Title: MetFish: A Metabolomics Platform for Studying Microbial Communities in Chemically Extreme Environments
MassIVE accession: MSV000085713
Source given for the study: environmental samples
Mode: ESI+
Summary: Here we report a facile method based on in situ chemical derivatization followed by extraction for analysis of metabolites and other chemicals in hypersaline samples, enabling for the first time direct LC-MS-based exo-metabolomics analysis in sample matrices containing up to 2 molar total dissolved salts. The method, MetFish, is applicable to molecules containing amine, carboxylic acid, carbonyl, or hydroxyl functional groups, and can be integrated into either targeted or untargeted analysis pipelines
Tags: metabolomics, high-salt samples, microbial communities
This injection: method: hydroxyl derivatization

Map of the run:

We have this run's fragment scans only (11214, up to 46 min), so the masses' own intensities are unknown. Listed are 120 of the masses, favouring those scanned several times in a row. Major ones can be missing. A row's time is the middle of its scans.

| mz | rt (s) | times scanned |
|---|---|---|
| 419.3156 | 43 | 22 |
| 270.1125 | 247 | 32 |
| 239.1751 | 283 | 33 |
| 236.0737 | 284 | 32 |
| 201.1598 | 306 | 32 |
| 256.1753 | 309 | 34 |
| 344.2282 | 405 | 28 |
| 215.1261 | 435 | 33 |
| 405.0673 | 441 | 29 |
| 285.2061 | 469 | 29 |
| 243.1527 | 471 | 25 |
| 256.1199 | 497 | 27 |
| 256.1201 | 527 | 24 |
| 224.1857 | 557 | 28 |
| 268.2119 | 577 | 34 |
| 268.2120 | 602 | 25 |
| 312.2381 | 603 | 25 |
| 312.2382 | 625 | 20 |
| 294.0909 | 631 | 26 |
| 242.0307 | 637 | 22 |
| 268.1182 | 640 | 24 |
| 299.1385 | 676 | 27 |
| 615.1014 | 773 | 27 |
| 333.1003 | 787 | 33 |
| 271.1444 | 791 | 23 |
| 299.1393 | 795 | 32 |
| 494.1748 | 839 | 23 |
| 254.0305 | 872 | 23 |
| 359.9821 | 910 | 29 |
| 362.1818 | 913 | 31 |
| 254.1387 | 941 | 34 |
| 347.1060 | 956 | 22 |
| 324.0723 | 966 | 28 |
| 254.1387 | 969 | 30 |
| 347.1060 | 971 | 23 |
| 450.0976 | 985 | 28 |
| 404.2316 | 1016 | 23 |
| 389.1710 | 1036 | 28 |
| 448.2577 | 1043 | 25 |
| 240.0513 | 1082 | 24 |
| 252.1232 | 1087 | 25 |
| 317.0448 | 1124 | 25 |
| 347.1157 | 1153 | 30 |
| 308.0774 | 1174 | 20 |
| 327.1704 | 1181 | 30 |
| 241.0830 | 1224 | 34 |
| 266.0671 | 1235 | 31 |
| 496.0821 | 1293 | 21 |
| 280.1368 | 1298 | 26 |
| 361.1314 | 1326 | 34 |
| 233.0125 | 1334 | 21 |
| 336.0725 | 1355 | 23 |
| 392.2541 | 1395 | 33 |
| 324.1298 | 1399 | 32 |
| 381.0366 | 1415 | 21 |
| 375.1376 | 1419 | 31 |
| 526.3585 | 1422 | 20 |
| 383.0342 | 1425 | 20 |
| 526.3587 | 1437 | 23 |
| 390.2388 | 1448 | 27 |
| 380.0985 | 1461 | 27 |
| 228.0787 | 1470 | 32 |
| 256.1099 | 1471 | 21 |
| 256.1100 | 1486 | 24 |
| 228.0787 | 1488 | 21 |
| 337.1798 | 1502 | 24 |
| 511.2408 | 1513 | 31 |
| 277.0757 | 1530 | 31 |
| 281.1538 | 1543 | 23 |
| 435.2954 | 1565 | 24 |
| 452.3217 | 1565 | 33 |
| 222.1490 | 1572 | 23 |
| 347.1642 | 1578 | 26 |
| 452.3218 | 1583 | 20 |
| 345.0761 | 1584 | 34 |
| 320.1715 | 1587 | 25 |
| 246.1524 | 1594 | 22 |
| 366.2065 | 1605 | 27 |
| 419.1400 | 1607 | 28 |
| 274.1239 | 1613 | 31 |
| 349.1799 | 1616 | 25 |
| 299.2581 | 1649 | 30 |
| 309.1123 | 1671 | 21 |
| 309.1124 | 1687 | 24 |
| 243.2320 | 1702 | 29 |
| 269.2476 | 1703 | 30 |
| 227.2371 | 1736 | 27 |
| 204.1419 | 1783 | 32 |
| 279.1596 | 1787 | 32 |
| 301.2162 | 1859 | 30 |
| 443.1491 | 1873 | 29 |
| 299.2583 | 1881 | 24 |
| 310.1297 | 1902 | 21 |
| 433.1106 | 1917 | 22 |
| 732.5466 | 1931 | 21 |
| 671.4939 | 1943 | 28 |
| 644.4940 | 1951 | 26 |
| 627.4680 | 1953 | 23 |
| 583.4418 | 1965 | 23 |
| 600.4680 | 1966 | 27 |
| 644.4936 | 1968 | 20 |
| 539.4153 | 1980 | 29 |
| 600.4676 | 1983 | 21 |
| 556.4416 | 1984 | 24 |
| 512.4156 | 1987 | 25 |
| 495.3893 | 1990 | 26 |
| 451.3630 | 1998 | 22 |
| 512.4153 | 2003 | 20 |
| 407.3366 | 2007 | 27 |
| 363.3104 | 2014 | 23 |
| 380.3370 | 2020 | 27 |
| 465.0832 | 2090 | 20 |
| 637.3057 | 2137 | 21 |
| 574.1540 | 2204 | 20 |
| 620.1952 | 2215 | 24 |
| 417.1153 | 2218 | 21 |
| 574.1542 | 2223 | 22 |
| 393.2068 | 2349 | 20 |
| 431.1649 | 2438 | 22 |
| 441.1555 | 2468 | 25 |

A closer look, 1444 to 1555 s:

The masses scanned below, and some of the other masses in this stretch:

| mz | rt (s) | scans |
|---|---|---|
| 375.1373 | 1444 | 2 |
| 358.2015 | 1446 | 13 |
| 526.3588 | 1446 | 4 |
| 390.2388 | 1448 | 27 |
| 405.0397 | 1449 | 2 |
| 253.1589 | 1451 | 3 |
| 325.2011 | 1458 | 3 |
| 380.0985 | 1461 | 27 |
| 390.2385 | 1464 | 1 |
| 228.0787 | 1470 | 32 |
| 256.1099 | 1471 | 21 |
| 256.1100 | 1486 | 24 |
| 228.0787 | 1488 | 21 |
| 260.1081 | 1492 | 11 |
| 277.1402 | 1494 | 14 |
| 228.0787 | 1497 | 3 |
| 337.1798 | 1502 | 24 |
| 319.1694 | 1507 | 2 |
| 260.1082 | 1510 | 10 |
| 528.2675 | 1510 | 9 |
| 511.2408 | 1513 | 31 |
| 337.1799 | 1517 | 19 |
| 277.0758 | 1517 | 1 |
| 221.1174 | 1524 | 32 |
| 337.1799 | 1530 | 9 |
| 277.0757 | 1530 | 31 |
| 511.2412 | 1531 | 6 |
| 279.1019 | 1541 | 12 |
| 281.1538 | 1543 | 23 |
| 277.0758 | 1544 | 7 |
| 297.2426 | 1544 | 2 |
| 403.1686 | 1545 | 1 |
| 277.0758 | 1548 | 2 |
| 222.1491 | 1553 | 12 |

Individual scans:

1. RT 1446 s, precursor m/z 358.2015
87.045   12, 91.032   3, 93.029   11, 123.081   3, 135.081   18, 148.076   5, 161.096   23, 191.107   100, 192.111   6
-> [M+NH4]+ of C21H24O4: Bisphenol A diglycidyl ether, CC(C)(c1ccc(OCC2CO2)cc1)c1ccc(OCC2CO2)cc1, or an isomer much like it. Estimated probability 0.93.
Peak assignments:
- 87.045 C4H7O2+
- 135.081 C9H11O+
- 161.096 C11H13O+ (C10H15NO3 lost)
- 191.107 C12H15O2+ (C9H13NO2 lost)
Candidates for C21H24O4 [M+NH4]+, with the chance of each:
- Bisphenol A diglycidyl ether, CC(C)(c1ccc(OCC2CO2)cc1)c1ccc(OCC2CO2)cc1 0.44
- other 0.56

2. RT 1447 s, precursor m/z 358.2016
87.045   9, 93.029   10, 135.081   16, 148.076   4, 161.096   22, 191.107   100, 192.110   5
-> [M+NH4]+ of C21H24O4: Bisphenol A diglycidyl ether, CC(C)(c1ccc(OCC2CO2)cc1)c1ccc(OCC2CO2)cc1, or an isomer much like it. Estimated probability 0.94.
Peak assignments:
- 87.045 C4H7O2+
- 135.081 C9H11O+
- 161.096 C11H13O+ (C10H15NO3 lost)
- 191.107 C12H15O2+ (C9H13NO2 lost)
Candidates for C21H24O4 [M+NH4]+, with the chance of each:
- Bisphenol A diglycidyl ether, CC(C)(c1ccc(OCC2CO2)cc1)c1ccc(OCC2CO2)cc1 0.44
- other 0.56

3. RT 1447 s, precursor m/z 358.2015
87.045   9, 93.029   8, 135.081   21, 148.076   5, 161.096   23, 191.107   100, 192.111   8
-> [M+NH4]+ of C21H24O4: Bisphenol A diglycidyl ether, CC(C)(c1ccc(OCC2CO2)cc1)c1ccc(OCC2CO2)cc1, or an isomer much like it. Estimated probability 0.94. Class: Benzene and substituted derivatives.
Peak assignments:
- 87.045 C4H7O2+
- 135.081 C9H11O+
- 161.096 C11H13O+ (C10H15NO3 lost)
- 191.107 C12H15O2+ (C9H13NO2 lost)
Candidates for C21H24O4 [M+NH4]+, with the chance of each:
- Bisphenol A diglycidyl ether, CC(C)(c1ccc(OCC2CO2)cc1)c1ccc(OCC2CO2)cc1 0.44
- other 0.56

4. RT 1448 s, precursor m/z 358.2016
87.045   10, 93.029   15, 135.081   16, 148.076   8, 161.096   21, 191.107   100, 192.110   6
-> [M+NH4]+ of C21H24O4: Bisphenol A diglycidyl ether, CC(C)(c1ccc(OCC2CO2)cc1)c1ccc(OCC2CO2)cc1, or an isomer much like it. Estimated probability 0.93. Class: Benzene and substituted derivatives.
Peak assignments:
- 87.045 C4H7O2+
- 135.081 C9H11O+
- 161.096 C11H13O+ (C10H15NO3 lost)
- 191.107 C12H15O2+ (C9H13NO2 lost)
Candidates for C21H24O4 [M+NH4]+, with the chance of each:
- Bisphenol A diglycidyl ether, CC(C)(c1ccc(OCC2CO2)cc1)c1ccc(OCC2CO2)cc1 0.44
- other 0.56

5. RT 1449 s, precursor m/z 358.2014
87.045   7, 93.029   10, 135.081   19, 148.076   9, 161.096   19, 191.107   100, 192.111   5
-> [M+NH4]+ of C21H24O4: Bisphenol A diglycidyl ether, CC(C)(c1ccc(OCC2CO2)cc1)c1ccc(OCC2CO2)cc1, or an isomer much like it. Estimated probability 0.94.
Peak assignments:
- 87.045 C4H7O2+
- 135.081 C9H11O+
- 161.096 C11H13O+ (C10H15NO3 lost)
- 191.107 C12H15O2+ (C9H13NO2 lost)
Candidates for C21H24O4 [M+NH4]+, with the chance of each:
- Bisphenol A diglycidyl ether, CC(C)(c1ccc(OCC2CO2)cc1)c1ccc(OCC2CO2)cc1 0.44
- other 0.56

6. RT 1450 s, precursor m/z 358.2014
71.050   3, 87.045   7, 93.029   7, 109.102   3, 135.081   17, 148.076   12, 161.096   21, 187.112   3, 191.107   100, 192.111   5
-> [M+NH4]+ of C21H24O4: Bisphenol A diglycidyl ether, CC(C)(c1ccc(OCC2CO2)cc1)c1ccc(OCC2CO2)cc1, or an isomer much like it. Estimated probability 0.94. Class: Benzene and substituted derivatives.
Peak assignments:
- 87.045 C4H7O2+
- 135.081 C9H11O+
- 161.096 C11H13O+ (C10H15NO3 lost)
- 191.107 C12H15O2+ (C9H13NO2 lost)
Candidates for C21H24O4 [M+NH4]+, with the chance of each:
- Bisphenol A diglycidyl ether, CC(C)(c1ccc(OCC2CO2)cc1)c1ccc(OCC2CO2)cc1 0.39
- CC1(Oc2ccc(C(C)(C)c3ccc(OC4(C)CO4)cc3)cc2)CO1 0.04
- CC(C)(c1ccc(OCC2CO2)cc1)c1ccc(OC2COC2)cc1 0.03
- CC(C)(c1ccc(OCC2CO2)cc1)c1ccc(OC2CCO2)cc1 0.03
- other 0.51

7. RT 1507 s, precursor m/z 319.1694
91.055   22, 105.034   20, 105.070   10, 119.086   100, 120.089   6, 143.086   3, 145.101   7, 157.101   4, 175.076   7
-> The ion is C22H23O2+. Estimated probability 0.92.
Peak assignments:
- 91.055 C7H7+
- 105.034 C7H5O+
- 105.070 C8H9+
- 119.086 C9H11+
- 145.101 C11H13+ (C11H10O2 lost)
- 157.101 C12H13+ (C10H10O2 lost)
- 175.076 C11H11O2+ (C11H12 lost)

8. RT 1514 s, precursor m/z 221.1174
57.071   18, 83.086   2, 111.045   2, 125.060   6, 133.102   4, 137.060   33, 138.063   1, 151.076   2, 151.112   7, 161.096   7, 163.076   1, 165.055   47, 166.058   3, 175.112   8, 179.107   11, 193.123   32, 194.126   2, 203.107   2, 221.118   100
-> The ion is C13H17O3+. Estimated probability 1.00.
Peak assignments:
- 57.071 C4H9+ (C9H8O3 lost)
- 111.045 C6H7O2+ (C7H10O lost)
- 125.060 C7H9O2+ (C6H8O lost)
- 133.102 C10H13+ (C3H4O3 lost)
- 137.060 C8H9O2+ (C5H8O lost)
- 151.112 C10H15O+ (C3H2O2 lost)
- 161.096 C11H13O+ (C2H4O2 lost)
- 165.055 C9H9O3+ (C4H8 lost)
- 175.112 C12H15O+ (CH2O2 lost)
- 179.107 C11H15O2+ (C2H2O lost)
- 193.123 C12H17O2+ (CO lost)
- 221.118 C13H17O3+ precursor

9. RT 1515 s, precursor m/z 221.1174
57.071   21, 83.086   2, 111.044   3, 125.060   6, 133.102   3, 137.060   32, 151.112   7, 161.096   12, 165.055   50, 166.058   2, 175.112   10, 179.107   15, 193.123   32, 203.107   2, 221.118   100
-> The ion is C13H17O3+. Estimated probability 1.00.
Peak assignments:
- 57.071 C4H9+ (C9H8O3 lost)
- 83.086 C6H11+ (C7H6O3 lost)
- 111.044 C6H7O2+ (C7H10O lost)
- 125.060 C7H9O2+ (C6H8O lost)
- 133.102 C10H13+ (C3H4O3 lost)
- 137.060 C8H9O2+ (C5H8O lost)
- 151.112 C10H15O+ (C3H2O2 lost)
- 161.096 C11H13O+ (C2H4O2 lost)
- 165.055 C9H9O3+ (C4H8 lost)
- 175.112 C12H15O+ (CH2O2 lost)
- 179.107 C11H15O2+ (C2H2O lost)
- 193.123 C12H17O2+ (CO lost)
- 221.118 C13H17O3+ precursor

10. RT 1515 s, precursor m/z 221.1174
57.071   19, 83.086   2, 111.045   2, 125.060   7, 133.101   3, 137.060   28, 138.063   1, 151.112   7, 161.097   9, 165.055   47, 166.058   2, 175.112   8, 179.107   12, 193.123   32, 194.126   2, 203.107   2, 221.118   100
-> The ion is C13H17O3+. Estimated probability 1.00.
Peak assignments:
- 57.071 C4H9+ (C9H8O3 lost)
- 111.045 C6H7O2+ (C7H10O lost)
- 125.060 C7H9O2+ (C6H8O lost)
- 133.101 C10H13+ (C3H4O3 lost)
- 137.060 C8H9O2+ (C5H8O lost)
- 151.112 C10H15O+ (C3H2O2 lost)
- 161.097 C11H13O+ (C2H4O2 lost)
- 165.055 C9H9O3+ (C4H8 lost)
- 175.112 C12H15O+ (CH2O2 lost)
- 179.107 C11H15O2+ (C2H2O lost)
- 193.123 C12H17O2+ (CO lost)
- 203.107 C13H15O2+ (H2O lost)
- 221.118 C13H17O3+ precursor

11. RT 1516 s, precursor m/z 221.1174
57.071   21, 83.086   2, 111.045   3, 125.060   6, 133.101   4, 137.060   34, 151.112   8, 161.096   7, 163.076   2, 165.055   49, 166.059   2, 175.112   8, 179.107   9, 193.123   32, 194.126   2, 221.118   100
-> The ion is C13H17O3+. Estimated probability 1.00.
Peak assignments:
- 57.071 C4H9+ (C9H8O3 lost)
- 111.045 C6H7O2+ (C7H10O lost)
- 125.060 C7H9O2+ (C6H8O lost)
- 133.101 C10H13+ (C3H4O3 lost)
- 137.060 C8H9O2+ (C5H8O lost)
- 151.112 C10H15O+ (C3H2O2 lost)
- 161.096 C11H13O+ (C2H4O2 lost)
- 163.076 C10H11O2+ (C3H6O lost)
- 165.055 C9H9O3+ (C4H8 lost)
- 175.112 C12H15O+ (CH2O2 lost)
- 179.107 C11H15O2+ (C2H2O lost)
- 193.123 C12H17O2+ (CO lost)
- 221.118 C13H17O3+ precursor

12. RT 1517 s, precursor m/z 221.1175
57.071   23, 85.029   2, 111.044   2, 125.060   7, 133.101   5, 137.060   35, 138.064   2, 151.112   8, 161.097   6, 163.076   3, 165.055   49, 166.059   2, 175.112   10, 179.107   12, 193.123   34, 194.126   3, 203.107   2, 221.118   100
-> The ion is C13H17O3+. Estimated probability 1.00.
Peak assignments:
- 57.071 C4H9+ (C9H8O3 lost)
- 111.044 C6H7O2+ (C7H10O lost)
- 125.060 C7H9O2+ (C6H8O lost)
- 133.101 C10H13+ (C3H4O3 lost)
- 137.060 C8H9O2+ (C5H8O lost)
- 151.112 C10H15O+ (C3H2O2 lost)
- 161.097 C11H13O+ (C2H4O2 lost)
- 163.076 C10H11O2+ (C3H6O lost)
- 165.055 C9H9O3+ (C4H8 lost)
- 175.112 C12H15O+ (CH2O2 lost)
- 179.107 C11H15O2+ (C2H2O lost)
- 193.123 C12H17O2+ (CO lost)
- 203.107 C13H15O2+ (H2O lost)
- 221.118 C13H17O3+ precursor

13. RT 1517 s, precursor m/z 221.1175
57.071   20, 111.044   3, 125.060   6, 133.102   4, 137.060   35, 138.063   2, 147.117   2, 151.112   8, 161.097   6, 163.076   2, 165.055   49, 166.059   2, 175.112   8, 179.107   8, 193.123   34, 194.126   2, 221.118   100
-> The ion is C13H17O3+. Estimated probability 1.00.
Peak assignments:
- 57.071 C4H9+ (C9H8O3 lost)
- 111.044 C6H7O2+ (C7H10O lost)
- 125.060 C7H9O2+ (C6H8O lost)
- 133.102 C10H13+ (C3H4O3 lost)
- 137.060 C8H9O2+ (C5H8O lost)
- 151.112 C10H15O+ (C3H2O2 lost)
- 161.097 C11H13O+ (C2H4O2 lost)
- 163.076 C10H11O2+ (C3H6O lost)
- 165.055 C9H9O3+ (C4H8 lost)
- 175.112 C12H15O+ (CH2O2 lost)
- 179.107 C11H15O2+ (C2H2O lost)
- 193.123 C12H17O2+ (CO lost)
- 221.118 C13H17O3+ precursor

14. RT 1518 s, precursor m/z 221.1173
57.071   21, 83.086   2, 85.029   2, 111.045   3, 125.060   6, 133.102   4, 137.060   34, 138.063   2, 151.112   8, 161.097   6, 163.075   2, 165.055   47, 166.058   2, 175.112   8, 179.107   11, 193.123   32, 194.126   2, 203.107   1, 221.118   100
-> The ion is C13H17O3+. Estimated probability 1.00.
Peak assignments:
- 57.071 C4H9+ (C9H8O3 lost)
- 111.045 C6H7O2+ (C7H10O lost)
- 125.060 C7H9O2+ (C6H8O lost)
- 133.102 C10H13+ (C3H4O3 lost)
- 137.060 C8H9O2+ (C5H8O lost)
- 151.112 C10H15O+ (C3H2O2 lost)
- 161.097 C11H13O+ (C2H4O2 lost)
- 165.055 C9H9O3+ (C4H8 lost)
- 175.112 C12H15O+ (CH2O2 lost)
- 179.107 C11H15O2+ (C2H2O lost)
- 193.123 C12H17O2+ (CO lost)
- 221.118 C13H17O3+ precursor

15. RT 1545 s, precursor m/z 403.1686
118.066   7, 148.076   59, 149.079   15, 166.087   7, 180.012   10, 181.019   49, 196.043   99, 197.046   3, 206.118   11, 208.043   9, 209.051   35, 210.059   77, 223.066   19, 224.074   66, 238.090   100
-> C21H27N2O4S+; most likely C21H26N2O4S as [M+H]+. No structure assigned. Estimated probability 0.78.
Peak assignments:
- 118.066 C8H8N+
- 148.076 C9H10NO+
- 166.087 C9H12NO2+
- 180.012 C8H6NO2S+
- 196.043 C9H10NO2S+
- 206.118 C12H16NO2+ (C9H11NO2S lost)
- 208.043 C10H10NO2S+ (C11H17NO2 lost)
- 210.059 C10H12NO2S+ (C11H15NO2 lost)
- 224.074 C11H14NO2S+ (C10H13NO2 lost)

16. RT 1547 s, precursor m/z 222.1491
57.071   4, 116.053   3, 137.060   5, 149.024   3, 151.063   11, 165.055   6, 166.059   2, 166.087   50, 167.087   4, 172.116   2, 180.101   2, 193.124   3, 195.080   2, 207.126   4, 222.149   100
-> Ion formula probably C13H20NO2+. Estimated probability 0.90.
Peak assignments:
- 57.071 C4H9+ (C9H11NO2 lost)
- 137.060 C8H9O2+ (C5H11N lost)
- 166.087 C9H12NO2+ (C4H8 lost)
- 193.124 C12H17O2+ (CH3N lost)
- 222.149 C13H20NO2+ precursor

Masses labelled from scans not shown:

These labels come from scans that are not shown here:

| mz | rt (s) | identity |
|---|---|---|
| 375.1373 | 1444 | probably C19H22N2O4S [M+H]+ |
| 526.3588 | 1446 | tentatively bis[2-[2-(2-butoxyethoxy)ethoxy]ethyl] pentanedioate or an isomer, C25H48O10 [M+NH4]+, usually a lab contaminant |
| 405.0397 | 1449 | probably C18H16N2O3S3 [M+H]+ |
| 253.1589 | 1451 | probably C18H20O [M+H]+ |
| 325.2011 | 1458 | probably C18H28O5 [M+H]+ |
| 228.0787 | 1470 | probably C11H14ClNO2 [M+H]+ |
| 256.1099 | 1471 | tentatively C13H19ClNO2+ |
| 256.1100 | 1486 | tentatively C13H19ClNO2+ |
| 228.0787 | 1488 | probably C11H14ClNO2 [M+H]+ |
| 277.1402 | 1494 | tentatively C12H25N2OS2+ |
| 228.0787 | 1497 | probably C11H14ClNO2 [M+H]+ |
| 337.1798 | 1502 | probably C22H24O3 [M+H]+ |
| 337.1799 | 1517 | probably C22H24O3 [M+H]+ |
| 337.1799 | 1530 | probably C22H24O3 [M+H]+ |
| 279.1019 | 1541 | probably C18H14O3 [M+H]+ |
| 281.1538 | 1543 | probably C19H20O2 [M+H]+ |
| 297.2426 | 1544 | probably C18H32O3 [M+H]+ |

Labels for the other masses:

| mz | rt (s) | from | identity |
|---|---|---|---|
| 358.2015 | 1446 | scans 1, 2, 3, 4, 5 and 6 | Bisphenol A diglycidyl ether or an isomer, C21H24O4 [M+NH4]+, usually a lab contaminant |
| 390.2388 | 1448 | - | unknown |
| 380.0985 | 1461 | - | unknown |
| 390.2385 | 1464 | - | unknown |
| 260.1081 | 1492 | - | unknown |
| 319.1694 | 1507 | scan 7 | C22H23O2+ |
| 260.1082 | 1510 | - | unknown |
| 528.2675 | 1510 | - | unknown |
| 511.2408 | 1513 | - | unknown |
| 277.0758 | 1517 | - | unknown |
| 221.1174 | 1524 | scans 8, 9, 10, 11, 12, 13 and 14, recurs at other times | C13H17O3+ (perhaps background, or a peak's tail) |
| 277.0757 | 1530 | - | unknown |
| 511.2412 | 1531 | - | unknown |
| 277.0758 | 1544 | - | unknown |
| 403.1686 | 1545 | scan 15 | probably C21H26N2O4S [M+H]+ |
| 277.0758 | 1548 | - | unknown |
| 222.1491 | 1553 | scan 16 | tentatively C13H20NO2+ |